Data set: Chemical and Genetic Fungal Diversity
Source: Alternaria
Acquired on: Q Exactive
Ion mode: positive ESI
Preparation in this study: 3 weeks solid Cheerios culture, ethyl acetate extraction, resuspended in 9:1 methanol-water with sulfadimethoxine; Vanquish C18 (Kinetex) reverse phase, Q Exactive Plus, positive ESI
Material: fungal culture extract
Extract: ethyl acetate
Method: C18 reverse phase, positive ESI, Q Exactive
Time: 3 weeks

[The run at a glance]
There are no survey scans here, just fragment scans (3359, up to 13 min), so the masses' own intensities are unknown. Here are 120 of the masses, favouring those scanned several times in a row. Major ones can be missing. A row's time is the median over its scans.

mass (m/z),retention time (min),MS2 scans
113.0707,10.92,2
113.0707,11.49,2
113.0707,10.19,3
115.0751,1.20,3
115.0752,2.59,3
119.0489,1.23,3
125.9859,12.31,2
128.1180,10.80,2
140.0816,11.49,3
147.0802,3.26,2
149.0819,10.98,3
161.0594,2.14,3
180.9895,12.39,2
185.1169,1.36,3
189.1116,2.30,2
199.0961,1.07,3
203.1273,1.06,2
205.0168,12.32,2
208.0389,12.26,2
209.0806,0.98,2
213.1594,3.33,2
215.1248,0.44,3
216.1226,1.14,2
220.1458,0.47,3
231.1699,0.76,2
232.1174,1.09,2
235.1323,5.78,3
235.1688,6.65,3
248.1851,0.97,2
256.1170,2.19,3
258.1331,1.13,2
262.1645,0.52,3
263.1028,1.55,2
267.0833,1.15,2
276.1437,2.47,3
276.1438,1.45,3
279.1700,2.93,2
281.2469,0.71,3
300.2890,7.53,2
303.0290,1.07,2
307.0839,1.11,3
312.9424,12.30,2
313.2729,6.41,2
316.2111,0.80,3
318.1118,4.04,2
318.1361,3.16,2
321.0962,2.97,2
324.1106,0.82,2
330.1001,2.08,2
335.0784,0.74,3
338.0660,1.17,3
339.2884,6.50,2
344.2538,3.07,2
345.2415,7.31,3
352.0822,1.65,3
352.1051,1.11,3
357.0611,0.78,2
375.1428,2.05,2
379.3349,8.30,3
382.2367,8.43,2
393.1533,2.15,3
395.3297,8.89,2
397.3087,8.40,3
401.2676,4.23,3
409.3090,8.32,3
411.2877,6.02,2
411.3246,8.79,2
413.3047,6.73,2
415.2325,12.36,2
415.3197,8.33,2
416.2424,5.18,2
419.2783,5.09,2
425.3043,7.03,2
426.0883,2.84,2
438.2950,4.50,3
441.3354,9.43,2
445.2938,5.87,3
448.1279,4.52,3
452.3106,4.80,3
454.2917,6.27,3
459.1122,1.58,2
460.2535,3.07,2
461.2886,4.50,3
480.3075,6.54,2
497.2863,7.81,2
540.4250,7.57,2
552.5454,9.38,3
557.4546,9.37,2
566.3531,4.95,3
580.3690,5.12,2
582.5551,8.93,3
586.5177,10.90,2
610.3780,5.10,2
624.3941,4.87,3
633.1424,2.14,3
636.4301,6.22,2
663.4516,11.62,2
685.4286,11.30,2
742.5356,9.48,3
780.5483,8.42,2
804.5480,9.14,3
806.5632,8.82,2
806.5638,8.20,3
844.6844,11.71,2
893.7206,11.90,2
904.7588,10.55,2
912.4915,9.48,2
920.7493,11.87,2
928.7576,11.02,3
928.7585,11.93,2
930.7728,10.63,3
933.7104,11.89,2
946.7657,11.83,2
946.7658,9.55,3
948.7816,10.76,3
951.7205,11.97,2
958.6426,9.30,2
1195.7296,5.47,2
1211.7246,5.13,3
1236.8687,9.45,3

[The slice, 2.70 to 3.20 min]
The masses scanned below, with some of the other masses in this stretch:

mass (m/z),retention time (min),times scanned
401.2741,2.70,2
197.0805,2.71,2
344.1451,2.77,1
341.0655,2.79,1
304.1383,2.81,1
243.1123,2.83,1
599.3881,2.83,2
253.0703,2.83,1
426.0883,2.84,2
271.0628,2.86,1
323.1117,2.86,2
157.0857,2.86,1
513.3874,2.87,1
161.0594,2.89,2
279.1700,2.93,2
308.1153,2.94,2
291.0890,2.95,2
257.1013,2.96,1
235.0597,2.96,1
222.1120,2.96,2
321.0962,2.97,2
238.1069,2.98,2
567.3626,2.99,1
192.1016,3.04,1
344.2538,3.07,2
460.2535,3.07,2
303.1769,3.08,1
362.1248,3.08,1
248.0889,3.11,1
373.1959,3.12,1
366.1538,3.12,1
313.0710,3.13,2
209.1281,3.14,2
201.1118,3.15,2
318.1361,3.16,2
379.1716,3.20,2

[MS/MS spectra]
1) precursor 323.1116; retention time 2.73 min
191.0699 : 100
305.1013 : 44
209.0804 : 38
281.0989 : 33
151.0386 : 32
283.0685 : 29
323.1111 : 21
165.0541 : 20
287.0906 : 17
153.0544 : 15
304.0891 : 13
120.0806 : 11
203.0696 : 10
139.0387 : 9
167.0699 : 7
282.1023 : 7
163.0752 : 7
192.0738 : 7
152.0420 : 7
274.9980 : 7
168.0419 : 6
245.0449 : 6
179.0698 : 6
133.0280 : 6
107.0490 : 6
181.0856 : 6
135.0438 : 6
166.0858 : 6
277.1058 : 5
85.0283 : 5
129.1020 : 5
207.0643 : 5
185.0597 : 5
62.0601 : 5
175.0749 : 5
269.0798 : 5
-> Level 4: C16H18O7 | [M+H]+.
Assigned peaks: 85.0283 = C4H5O2+ | 107.0490 = C7H7O+ | 133.0280 = C8H5O2+ | 135.0438 = C8H7O2+ | 139.0387 = C7H7O3+ | 151.0386 = C8H7O3+ | 153.0544 = C8H9O3+ | 163.0752 = C10H11O2+ | 165.0541 = C9H9O3+ | 167.0699 = C9H11O3+ | 175.0749 = C11H11O2+ | 179.0698 = C10H11O3+ | 181.0856 = C10H13O3+ | 185.0597 = C12H9O2+ | 191.0699 = C11H11O3+ | 203.0696 = C12H11O3+ | 207.0643 = C11H11O4+ | 209.0804 = C11H13O4+ | 245.0449 = C13H9O5+ | 269.0798 = C16H13O4+ (3 H2O lost) | 277.1058 = C15H17O5+ (CH2O2 lost) | 287.0906 = C16H15O5+ (2 H2O lost) | 305.1013 = C16H17O6+ (H2O lost) | 323.1111 = C16H19O7+ (precursor)

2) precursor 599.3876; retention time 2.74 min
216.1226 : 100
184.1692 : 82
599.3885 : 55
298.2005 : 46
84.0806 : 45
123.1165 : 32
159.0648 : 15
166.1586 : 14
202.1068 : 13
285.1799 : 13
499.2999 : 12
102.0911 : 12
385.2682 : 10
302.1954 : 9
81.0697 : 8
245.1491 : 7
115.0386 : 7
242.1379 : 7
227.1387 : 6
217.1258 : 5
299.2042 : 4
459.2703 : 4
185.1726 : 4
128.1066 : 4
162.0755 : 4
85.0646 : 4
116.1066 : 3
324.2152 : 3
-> Tentative composition C31H55N2O9+.
Assigned peaks: 81.0697 = C6H9+ | 84.0806 = C5H10N+ | 102.0911 = C5H12NO+ | 115.0386 = C5H7O3+ | 123.1165 = C9H15+ | 128.1066 = C7H14NO+ | 159.0648 = C7H11O4+ | 166.1586 = C11H20N+ | 184.1692 = C11H22NO+ | 202.1068 = C9H16NO4+ | 216.1226 = C10H18NO4+ | 227.1387 = C11H19N2O3+ | 242.1379 = C12H20NO4+ | 245.1491 = C11H21N2O4+ | 285.1799 = C14H25N2O4+ | 298.2005 = C16H28NO4+ | 302.1954 = C15H28NO5+ | 385.2682 = C20H37N2O5+ | 459.2703 = C22H39N2O8+ | 499.2999 = C25H43N2O8+ | 599.3885 = C31H55N2O9+ (precursor)

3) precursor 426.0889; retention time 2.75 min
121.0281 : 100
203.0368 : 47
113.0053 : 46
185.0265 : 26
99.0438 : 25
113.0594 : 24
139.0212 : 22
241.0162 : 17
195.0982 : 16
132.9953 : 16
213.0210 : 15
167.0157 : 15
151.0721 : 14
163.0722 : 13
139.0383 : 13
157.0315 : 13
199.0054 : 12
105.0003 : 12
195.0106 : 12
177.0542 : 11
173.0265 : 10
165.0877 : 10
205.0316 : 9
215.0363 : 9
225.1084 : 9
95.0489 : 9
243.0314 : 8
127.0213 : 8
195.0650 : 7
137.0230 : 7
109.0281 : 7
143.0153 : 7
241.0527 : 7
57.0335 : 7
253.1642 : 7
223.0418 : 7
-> Fragments with one fitting formula: 139.0383 C7H7O3+, 113.0594 C6H9O2+, 109.0281 C6H5O2+, 99.0438 C5H7O2+, 95.0489 C6H7O+, 57.0335 C3H5O+. No confident formula. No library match.

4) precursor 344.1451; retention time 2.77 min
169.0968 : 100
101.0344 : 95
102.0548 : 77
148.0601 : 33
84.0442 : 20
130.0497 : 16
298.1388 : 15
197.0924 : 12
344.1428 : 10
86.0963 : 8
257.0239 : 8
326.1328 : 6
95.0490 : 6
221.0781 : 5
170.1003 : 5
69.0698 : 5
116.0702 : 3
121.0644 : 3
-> C14H22N3O7+; most likely C14H21N3O7 as [M+H]+. No structure assigned. Likely class: Carboxylic acids and derivatives.
Assigned peaks: 69.0698 = C5H9+ | 84.0442 = C4H6NO+ | 86.0963 = C5H12N+ | 95.0490 = C6H7O+ | 101.0344 = C3H5N2O2+ | 102.0548 = C4H8NO2+ | 130.0497 = C5H8NO3+ | 148.0601 = C5H10NO4+ | 169.0968 = C8H13N2O2+ | 197.0924 = C9H13N2O3+ | 298.1388 = C13H20N3O5+ (CH2O2 lost) | 326.1328 = C14H20N3O6+ (H2O lost) | 344.1428 = C14H22N3O7+ (precursor)

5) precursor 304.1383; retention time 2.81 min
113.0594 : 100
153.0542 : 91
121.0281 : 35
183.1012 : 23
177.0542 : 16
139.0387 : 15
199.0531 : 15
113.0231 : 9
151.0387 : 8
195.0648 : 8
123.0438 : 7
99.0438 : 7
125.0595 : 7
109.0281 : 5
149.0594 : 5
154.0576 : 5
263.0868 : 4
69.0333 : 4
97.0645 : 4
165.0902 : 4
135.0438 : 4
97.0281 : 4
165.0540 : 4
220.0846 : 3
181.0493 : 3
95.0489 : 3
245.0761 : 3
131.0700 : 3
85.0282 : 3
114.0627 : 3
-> C13H22NO7+; most likely C13H18O7 as [M+NH4]+. No structure assigned.
Assigned peaks: 69.0333 = C4H5O+ | 97.0645 = C6H9O+ | 99.0438 = C5H7O2+ | 109.0281 = C6H5O2+ | 113.0231 = C5H5O3+ | 113.0594 = C6H9O2+ | 121.0281 = C7H5O2+ | 123.0438 = C7H7O2+ | 125.0595 = C7H9O2+ | 139.0387 = C7H7O3+ | 149.0594 = C9H9O2+ | 151.0387 = C8H7O3+ | 153.0542 = C8H9O3+ | 165.0902 = C10H13O2+ | 177.0542 = C10H9O3+ | 183.1012 = C10H15O3+ | 195.0648 = C10H11O4+

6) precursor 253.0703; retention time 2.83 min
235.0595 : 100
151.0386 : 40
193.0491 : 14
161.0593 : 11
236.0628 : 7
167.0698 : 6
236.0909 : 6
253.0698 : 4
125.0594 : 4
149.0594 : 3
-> C12H13O6+; most likely C12H12O6 as [M+H]+. No structure assigned.
Ranked candidates for C12H12O6 [M+H]+: Cc1cc(O)cc2c1C(=O)CC(O)(CC(=O)O)O2 (in silico) (0.10) | 5-(2,4-dihydroxy-6-methylphenyl)-3,5-dioxopentanoic acid, Cc1cc(O)cc(O)c1C(=O)CC(=O)CC(=O)O (0.06) | CC1(O)CC(=O)c2c(CC(=O)O)cc(O)cc2O1 (in silico) (0.06) | other (0.78)
Assigned peaks: 151.0386 = C8H7O3+ | 161.0593 = C10H9O2+ (C2H4O4 lost) | 167.0698 = C9H11O3+ (C3H2O3 lost) | 193.0491 = C10H9O4+ (C2H4O2 lost) | 235.0595 = C12H11O5+ (H2O lost) | 253.0698 = C12H13O6+ (precursor)

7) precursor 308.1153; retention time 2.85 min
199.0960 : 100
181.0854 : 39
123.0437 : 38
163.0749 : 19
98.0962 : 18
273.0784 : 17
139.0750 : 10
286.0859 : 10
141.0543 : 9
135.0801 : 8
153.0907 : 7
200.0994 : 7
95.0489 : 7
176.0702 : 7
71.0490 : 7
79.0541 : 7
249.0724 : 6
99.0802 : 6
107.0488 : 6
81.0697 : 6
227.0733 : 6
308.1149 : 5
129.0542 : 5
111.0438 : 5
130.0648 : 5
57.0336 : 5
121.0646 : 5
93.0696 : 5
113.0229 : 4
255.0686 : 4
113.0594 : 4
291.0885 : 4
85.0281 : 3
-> C12H22NO6S+; most likely C12H18O6S as [M+NH4]+. No structure assigned.
Assigned peaks: 57.0336 = C3H5O+ | 71.0490 = C4H7O+ | 79.0541 = C6H7+ | 81.0697 = C6H9+ | 93.0696 = C7H9+ | 95.0489 = C6H7O+ | 99.0802 = C6H11O+ | 107.0488 = C7H7O+ | 111.0438 = C6H7O2+ | 121.0646 = C8H9O+ | 123.0437 = C7H7O2+ | 129.0542 = C6H9O3+ | 135.0801 = C9H11O+ | 139.0750 = C8H11O2+ | 141.0543 = C7H9O3+ | 153.0907 = C9H13O2+ | 163.0749 = C10H11O2+ | 176.0702 = C10H10NO2+ | 181.0854 = C10H13O3+ | 199.0960 = C10H15O4+ | 227.0733 = C11H15O3S+ | 273.0784 = C12H17O5S+ (H2O + NH3 lost) | 308.1149 = C12H22NO6S+ (precursor)

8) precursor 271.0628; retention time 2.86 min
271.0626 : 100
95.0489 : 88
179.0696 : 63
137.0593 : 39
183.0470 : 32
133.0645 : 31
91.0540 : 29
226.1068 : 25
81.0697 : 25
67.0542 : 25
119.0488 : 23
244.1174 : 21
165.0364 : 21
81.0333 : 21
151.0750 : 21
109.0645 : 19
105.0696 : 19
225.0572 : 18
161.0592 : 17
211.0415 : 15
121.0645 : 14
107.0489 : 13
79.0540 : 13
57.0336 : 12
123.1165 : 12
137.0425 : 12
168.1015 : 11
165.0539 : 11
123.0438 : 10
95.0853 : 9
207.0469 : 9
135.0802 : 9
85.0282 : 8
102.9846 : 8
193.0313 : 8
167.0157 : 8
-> The ion is C12H15O5S+.
Assigned peaks: 57.0336 = C3H5O+ | 67.0542 = C5H7+ | 79.0540 = C6H7+ | 81.0333 = C5H5O+ | 81.0697 = C6H9+ | 85.0282 = C4H5O2+ | 91.0540 = C7H7+ | 95.0489 = C6H7O+ | 95.0853 = C7H11+ | 102.9846 = C3H3O2S+ | 105.0696 = C8H9+ | 107.0489 = C7H7O+ | 109.0645 = C7H9O+ | 119.0488 = C8H7O+ | 121.0645 = C8H9O+ | 123.0438 = C7H7O2+ | 123.1165 = C9H15+ | 133.0645 = C9H9O+ | 135.0802 = C9H11O+ | 137.0425 = C8H9S+ | 137.0593 = C8H9O2+ | 151.0750 = C9H11O2+ | 161.0592 = C10H9O2+ | 165.0364 = C9H9OS+ | 165.0539 = C9H9O3+ | 167.0157 = C8H7O2S+ | 179.0696 = C10H11O3+ (C2H4O2S lost) | 183.0470 = C9H11O2S+ (C3H4O3 lost) | 193.0313 = C10H9O2S+ (C2H6O3 lost) | 207.0469 = C11H11O2S+ (CH2O2 + H2O lost) | 211.0415 = C10H11O3S+ (C2H4O2 lost) | 225.0572 = C11H13O3S+ (CH2O2 lost) | 271.0626 = C12H15O5S+ (precursor)

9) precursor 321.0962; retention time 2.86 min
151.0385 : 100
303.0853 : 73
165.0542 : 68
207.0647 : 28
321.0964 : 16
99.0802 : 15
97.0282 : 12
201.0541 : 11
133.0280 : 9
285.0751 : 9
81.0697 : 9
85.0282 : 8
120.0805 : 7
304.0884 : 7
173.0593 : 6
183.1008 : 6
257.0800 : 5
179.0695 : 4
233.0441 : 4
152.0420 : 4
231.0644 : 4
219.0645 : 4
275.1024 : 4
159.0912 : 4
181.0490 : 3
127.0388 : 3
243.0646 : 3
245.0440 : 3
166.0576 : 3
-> Tentative composition C16H17O7+.
Assigned peaks: 81.0697 = C6H9+ | 85.0282 = C4H5O2+ | 97.0282 = C5H5O2+ | 99.0802 = C6H11O+ | 133.0280 = C8H5O2+ | 151.0385 = C8H7O3+ | 165.0542 = C9H9O3+ | 173.0593 = C11H9O2+ | 179.0695 = C10H11O3+ | 201.0541 = C12H9O3+ | 207.0647 = C11H11O4+ | 233.0441 = C12H9O5+ (C4H8O2 lost) | 257.0800 = C15H13O4+ (CH2O2 + H2O lost) | 285.0751 = C16H13O5+ (2 H2O lost) | 303.0853 = C16H15O6+ (H2O lost) | 321.0964 = C16H17O7+ (precursor)

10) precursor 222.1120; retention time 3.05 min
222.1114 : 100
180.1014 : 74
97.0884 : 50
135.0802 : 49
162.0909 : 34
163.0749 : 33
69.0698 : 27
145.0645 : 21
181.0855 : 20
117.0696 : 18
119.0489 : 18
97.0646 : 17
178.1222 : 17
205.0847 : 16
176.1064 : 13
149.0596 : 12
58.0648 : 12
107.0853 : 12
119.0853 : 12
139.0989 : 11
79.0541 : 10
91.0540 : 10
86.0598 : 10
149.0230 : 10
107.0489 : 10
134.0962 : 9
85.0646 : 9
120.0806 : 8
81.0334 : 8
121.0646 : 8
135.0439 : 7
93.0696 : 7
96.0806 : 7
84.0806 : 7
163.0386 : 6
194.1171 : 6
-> The ion is C12H16NO3+.
Assigned peaks: 58.0648 = C3H8N+ | 69.0698 = C5H9+ | 79.0541 = C6H7+ | 81.0334 = C5H5O+ | 84.0806 = C5H10N+ | 85.0646 = C5H9O+ | 86.0598 = C4H8NO+ | 91.0540 = C7H7+ | 93.0696 = C7H9+ | 96.0806 = C6H10N+ | 97.0646 = C6H9O+ | 107.0489 = C7H7O+ | 107.0853 = C8H11+ | 117.0696 = C9H9+ | 119.0489 = C8H7O+ | 119.0853 = C9H11+ | 120.0806 = C8H10N+ | 121.0646 = C8H9O+ | 134.0962 = C9H12N+ (C3H4O3 lost) | 135.0439 = C8H7O2+ (C4H9NO lost) | 135.0802 = C9H11O+ (C3H5NO2 lost) | 145.0645 = C10H9O+ (C2H7NO2 lost) | 149.0230 = C8H5O3+ (C4H11N lost) | 149.0596 = C9H9O2+ (C3H7NO lost) | 162.0909 = C10H12NO+ (C2H4O2 lost) | 163.0386 = C9H7O3+ (C3H9N lost) | 163.0749 = C10H11O2+ (C2H5NO lost) | 176.1064 = C11H14NO+ (CH2O2 lost) | 178.1222 = C11H16NO+ (CO2 lost) | 180.1014 = C10H14NO2+ (C2H2O lost) | 181.0855 = C10H13O3+ (C2H3N lost) | 194.1171 = C11H16NO2+ (CO lost) | 205.0847 = C12H13O3+ (NH3 lost) | 222.1114 = C12H16NO3+ (precursor)

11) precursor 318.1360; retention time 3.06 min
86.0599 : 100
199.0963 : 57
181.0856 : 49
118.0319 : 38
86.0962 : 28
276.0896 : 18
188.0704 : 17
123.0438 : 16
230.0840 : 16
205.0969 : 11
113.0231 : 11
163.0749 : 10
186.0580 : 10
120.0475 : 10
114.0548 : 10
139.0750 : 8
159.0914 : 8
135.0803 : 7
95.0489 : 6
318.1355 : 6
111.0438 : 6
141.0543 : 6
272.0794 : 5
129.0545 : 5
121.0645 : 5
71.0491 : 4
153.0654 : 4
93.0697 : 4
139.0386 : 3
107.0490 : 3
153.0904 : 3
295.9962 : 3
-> C14H24NO5S+; most likely C14H23NO5S as [M+H]+. No structure assigned.
Assigned peaks: 71.0491 = C4H7O+ | 86.0599 = C4H8NO+ | 86.0962 = C5H12N+ | 93.0697 = C7H9+ | 95.0489 = C6H7O+ | 111.0438 = C6H7O2+ | 113.0231 = C5H5O3+ | 114.0548 = C5H8NO2+ | 118.0319 = C4H8NOS+ | 120.0475 = C4H10NOS+ | 121.0645 = C8H9O+ | 123.0438 = C7H7O2+ | 129.0545 = C6H9O3+ | 135.0803 = C9H11O+ | 139.0750 = C8H11O2+ | 141.0543 = C7H9O3+ | 163.0749 = C10H11O2+ | 181.0856 = C10H13O3+ | 186.0580 = C8H12NO2S+ | 188.0704 = C11H10NO2+ | 199.0963 = C10H15O4+ | 230.0840 = C10H16NO3S+ (C4H8O2 lost) | 276.0896 = C11H18NO5S+ (C3H6 lost) | 318.1355 = C14H24NO5S+ (precursor)

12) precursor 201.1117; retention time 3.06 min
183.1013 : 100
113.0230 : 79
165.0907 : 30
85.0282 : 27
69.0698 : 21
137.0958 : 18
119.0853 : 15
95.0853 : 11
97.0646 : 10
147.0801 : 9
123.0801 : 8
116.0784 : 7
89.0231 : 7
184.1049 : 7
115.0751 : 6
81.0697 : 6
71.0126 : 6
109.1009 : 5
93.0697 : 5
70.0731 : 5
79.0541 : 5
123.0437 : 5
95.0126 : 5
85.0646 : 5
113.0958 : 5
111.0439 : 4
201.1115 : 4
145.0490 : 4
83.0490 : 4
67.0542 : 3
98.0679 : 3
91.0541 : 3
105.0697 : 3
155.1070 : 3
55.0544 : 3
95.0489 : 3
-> The ion is C10H17O4+.
Assigned peaks: 69.0698 = C5H9+ | 71.0126 = C3H3O2+ | 79.0541 = C6H7+ | 81.0697 = C6H9+ | 85.0282 = C4H5O2+ | 85.0646 = C5H9O+ | 89.0231 = C3H5O3+ | 93.0697 = C7H9+ | 95.0126 = C5H3O2+ | 95.0853 = C7H11+ | 97.0646 = C6H9O+ | 109.1009 = C8H13+ (C2H4O4 lost) | 111.0439 = C6H7O2+ (C4H10O2 lost) | 113.0230 = C5H5O3+ (C5H12O lost) | 113.0958 = C7H13O+ (C3H4O3 lost) | 115.0751 = C6H11O2+ (C4H6O2 lost) | 119.0853 = C9H11+ | 123.0437 = C7H7O2+ | 123.0801 = C8H11O+ (C2H6O3 lost) | 137.0958 = C9H13O+ (CH2O2 + H2O lost) | 147.0801 = C10H11O+ (3 H2O lost) | 165.0907 = C10H13O2+ (2 H2O lost) | 183.1013 = C10H15O3+ (H2O lost) | 201.1115 = C10H17O4+ (precursor)

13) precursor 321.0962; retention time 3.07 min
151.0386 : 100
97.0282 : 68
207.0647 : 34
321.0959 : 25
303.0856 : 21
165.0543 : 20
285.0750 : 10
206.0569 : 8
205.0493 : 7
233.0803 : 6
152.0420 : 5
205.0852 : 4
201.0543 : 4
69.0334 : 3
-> The ion is C16H17O7+.
Assigned peaks: 97.0282 = C5H5O2+ | 151.0386 = C8H7O3+ | 165.0543 = C9H9O3+ | 205.0493 = C11H9O4+ | 207.0647 = C11H11O4+ | 233.0803 = C13H13O4+ (C3H4O3 lost) | 285.0750 = C16H13O5+ (2 H2O lost) | 303.0856 = C16H15O6+ (H2O lost) | 321.0959 = C16H17O7+ (precursor)

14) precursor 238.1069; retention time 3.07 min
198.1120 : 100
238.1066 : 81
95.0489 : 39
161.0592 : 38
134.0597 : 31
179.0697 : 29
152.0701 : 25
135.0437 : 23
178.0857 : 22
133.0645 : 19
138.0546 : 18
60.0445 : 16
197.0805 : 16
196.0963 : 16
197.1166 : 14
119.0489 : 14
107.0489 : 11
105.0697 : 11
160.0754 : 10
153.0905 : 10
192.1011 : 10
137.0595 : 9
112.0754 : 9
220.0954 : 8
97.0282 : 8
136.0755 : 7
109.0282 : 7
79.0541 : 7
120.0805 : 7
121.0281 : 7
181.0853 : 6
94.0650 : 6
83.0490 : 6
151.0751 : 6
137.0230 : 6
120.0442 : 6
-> The ion is C12H16NO4+.
Assigned peaks: 60.0445 = C2H6NO+ | 79.0541 = C6H7+ | 83.0490 = C5H7O+ | 94.0650 = C6H8N+ | 95.0489 = C6H7O+ | 97.0282 = C5H5O2+ | 105.0697 = C8H9+ | 107.0489 = C7H7O+ | 109.0282 = C6H5O2+ | 112.0754 = C6H10NO+ | 119.0489 = C8H7O+ | 120.0442 = C7H6NO+ | 120.0805 = C8H10N+ | 121.0281 = C7H5O2+ | 133.0645 = C9H9O+ | 134.0597 = C8H8NO+ | 135.0437 = C8H7O2+ | 136.0755 = C8H10NO+ | 137.0230 = C7H5O3+ | 137.0595 = C8H9O2+ | 138.0546 = C7H8NO2+ | 151.0751 = C9H11O2+ (C3H5NO2 lost) | 152.0701 = C8H10NO2+ (C4H6O2 lost) | 153.0905 = C9H13O2+ (C3H3NO2 lost) | 160.0754 = C10H10NO+ (C2H6O3 lost) | 161.0592 = C10H9O2+ (C2H7NO2 lost) | 178.0857 = C10H12NO2+ (C2H4O2 lost) | 179.0697 = C10H11O3+ (C2H5NO lost) | 181.0853 = C10H13O3+ (C2H3NO lost) | 192.1011 = C11H14NO2+ (CH2O2 lost) | 196.0963 = C10H14NO3+ (C2H2O lost) | 197.0805 = C10H13O4+ (C2H3N lost) | 220.0954 = C12H14NO3+ (H2O lost) | 238.1066 = C12H16NO4+ (precursor)

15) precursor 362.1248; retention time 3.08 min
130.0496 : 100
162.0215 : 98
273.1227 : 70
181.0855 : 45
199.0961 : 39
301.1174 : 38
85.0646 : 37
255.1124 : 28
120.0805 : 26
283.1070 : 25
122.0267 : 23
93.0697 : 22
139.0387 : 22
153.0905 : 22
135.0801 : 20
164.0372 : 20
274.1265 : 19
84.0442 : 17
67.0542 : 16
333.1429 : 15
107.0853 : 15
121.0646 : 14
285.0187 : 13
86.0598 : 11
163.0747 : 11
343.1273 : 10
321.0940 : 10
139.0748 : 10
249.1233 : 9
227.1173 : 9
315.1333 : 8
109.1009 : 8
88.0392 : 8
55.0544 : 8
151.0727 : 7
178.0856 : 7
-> Fragments with one fitting formula: 139.0387 C7H7O3+, 135.0801 C9H11O+, 130.0496 C5H8NO3+, 121.0646 C8H9O+, 120.0805 C8H10N+, 109.1009 C8H13+, 107.0853 C8H11+, 93.0697 C7H9+, 88.0392 C3H6NO2+, 86.0598 C4H8NO+, 85.0646 C5H9O+, 84.0442 C4H6NO+, 67.0542 C5H7+, 55.0544 C4H7+. Possible markers: 120.0805 (phenylalanine immonium), 84.0442 (glutamate or glutamine fragment). No confident formula. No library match.

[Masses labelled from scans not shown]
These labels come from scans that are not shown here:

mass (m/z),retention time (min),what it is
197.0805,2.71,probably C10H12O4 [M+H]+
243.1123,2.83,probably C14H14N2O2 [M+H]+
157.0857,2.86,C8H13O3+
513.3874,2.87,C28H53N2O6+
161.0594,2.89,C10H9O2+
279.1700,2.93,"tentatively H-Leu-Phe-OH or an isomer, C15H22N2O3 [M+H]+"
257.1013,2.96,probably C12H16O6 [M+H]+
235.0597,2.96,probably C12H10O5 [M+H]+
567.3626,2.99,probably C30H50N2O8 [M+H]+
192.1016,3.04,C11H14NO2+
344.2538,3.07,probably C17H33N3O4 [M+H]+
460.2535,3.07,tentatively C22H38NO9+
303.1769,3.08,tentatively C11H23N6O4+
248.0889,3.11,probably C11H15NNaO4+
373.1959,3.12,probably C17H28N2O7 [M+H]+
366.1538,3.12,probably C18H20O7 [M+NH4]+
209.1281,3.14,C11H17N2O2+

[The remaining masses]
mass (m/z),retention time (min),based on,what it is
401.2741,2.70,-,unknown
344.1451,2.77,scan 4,probably C14H21N3O7 [M+H]+
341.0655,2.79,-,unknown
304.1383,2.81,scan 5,probably C13H18O7 [M+NH4]+
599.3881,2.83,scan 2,tentatively C31H55N2O9+
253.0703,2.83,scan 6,probably C12H12O6 [M+H]+
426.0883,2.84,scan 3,unknown
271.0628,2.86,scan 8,C12H15O5S+
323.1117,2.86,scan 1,probably C16H18O7 [M+H]+
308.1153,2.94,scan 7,probably C12H18O6S [M+NH4]+
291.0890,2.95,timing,probably [M+H]+ of the molecule that gives 308.1153 (C12H18O6S)
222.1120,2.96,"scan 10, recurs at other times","C12H16NO3+ (perhaps background, or a peak's tail)"
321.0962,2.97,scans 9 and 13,tentatively C16H17O7+
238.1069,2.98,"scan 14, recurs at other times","C12H16NO4+ (perhaps background, or a peak's tail)"
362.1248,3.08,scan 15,unknown
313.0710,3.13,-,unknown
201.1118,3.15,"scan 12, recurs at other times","C10H17O4+ (perhaps background, or a peak's tail)"
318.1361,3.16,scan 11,probably C14H23NO5S [M+H]+
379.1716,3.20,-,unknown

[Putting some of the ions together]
- At 2.94 min, 2 masses probably come from one molecule, C12H18O6S: 308.1153 [M+NH4]+ and 291.0890 [M+H]+.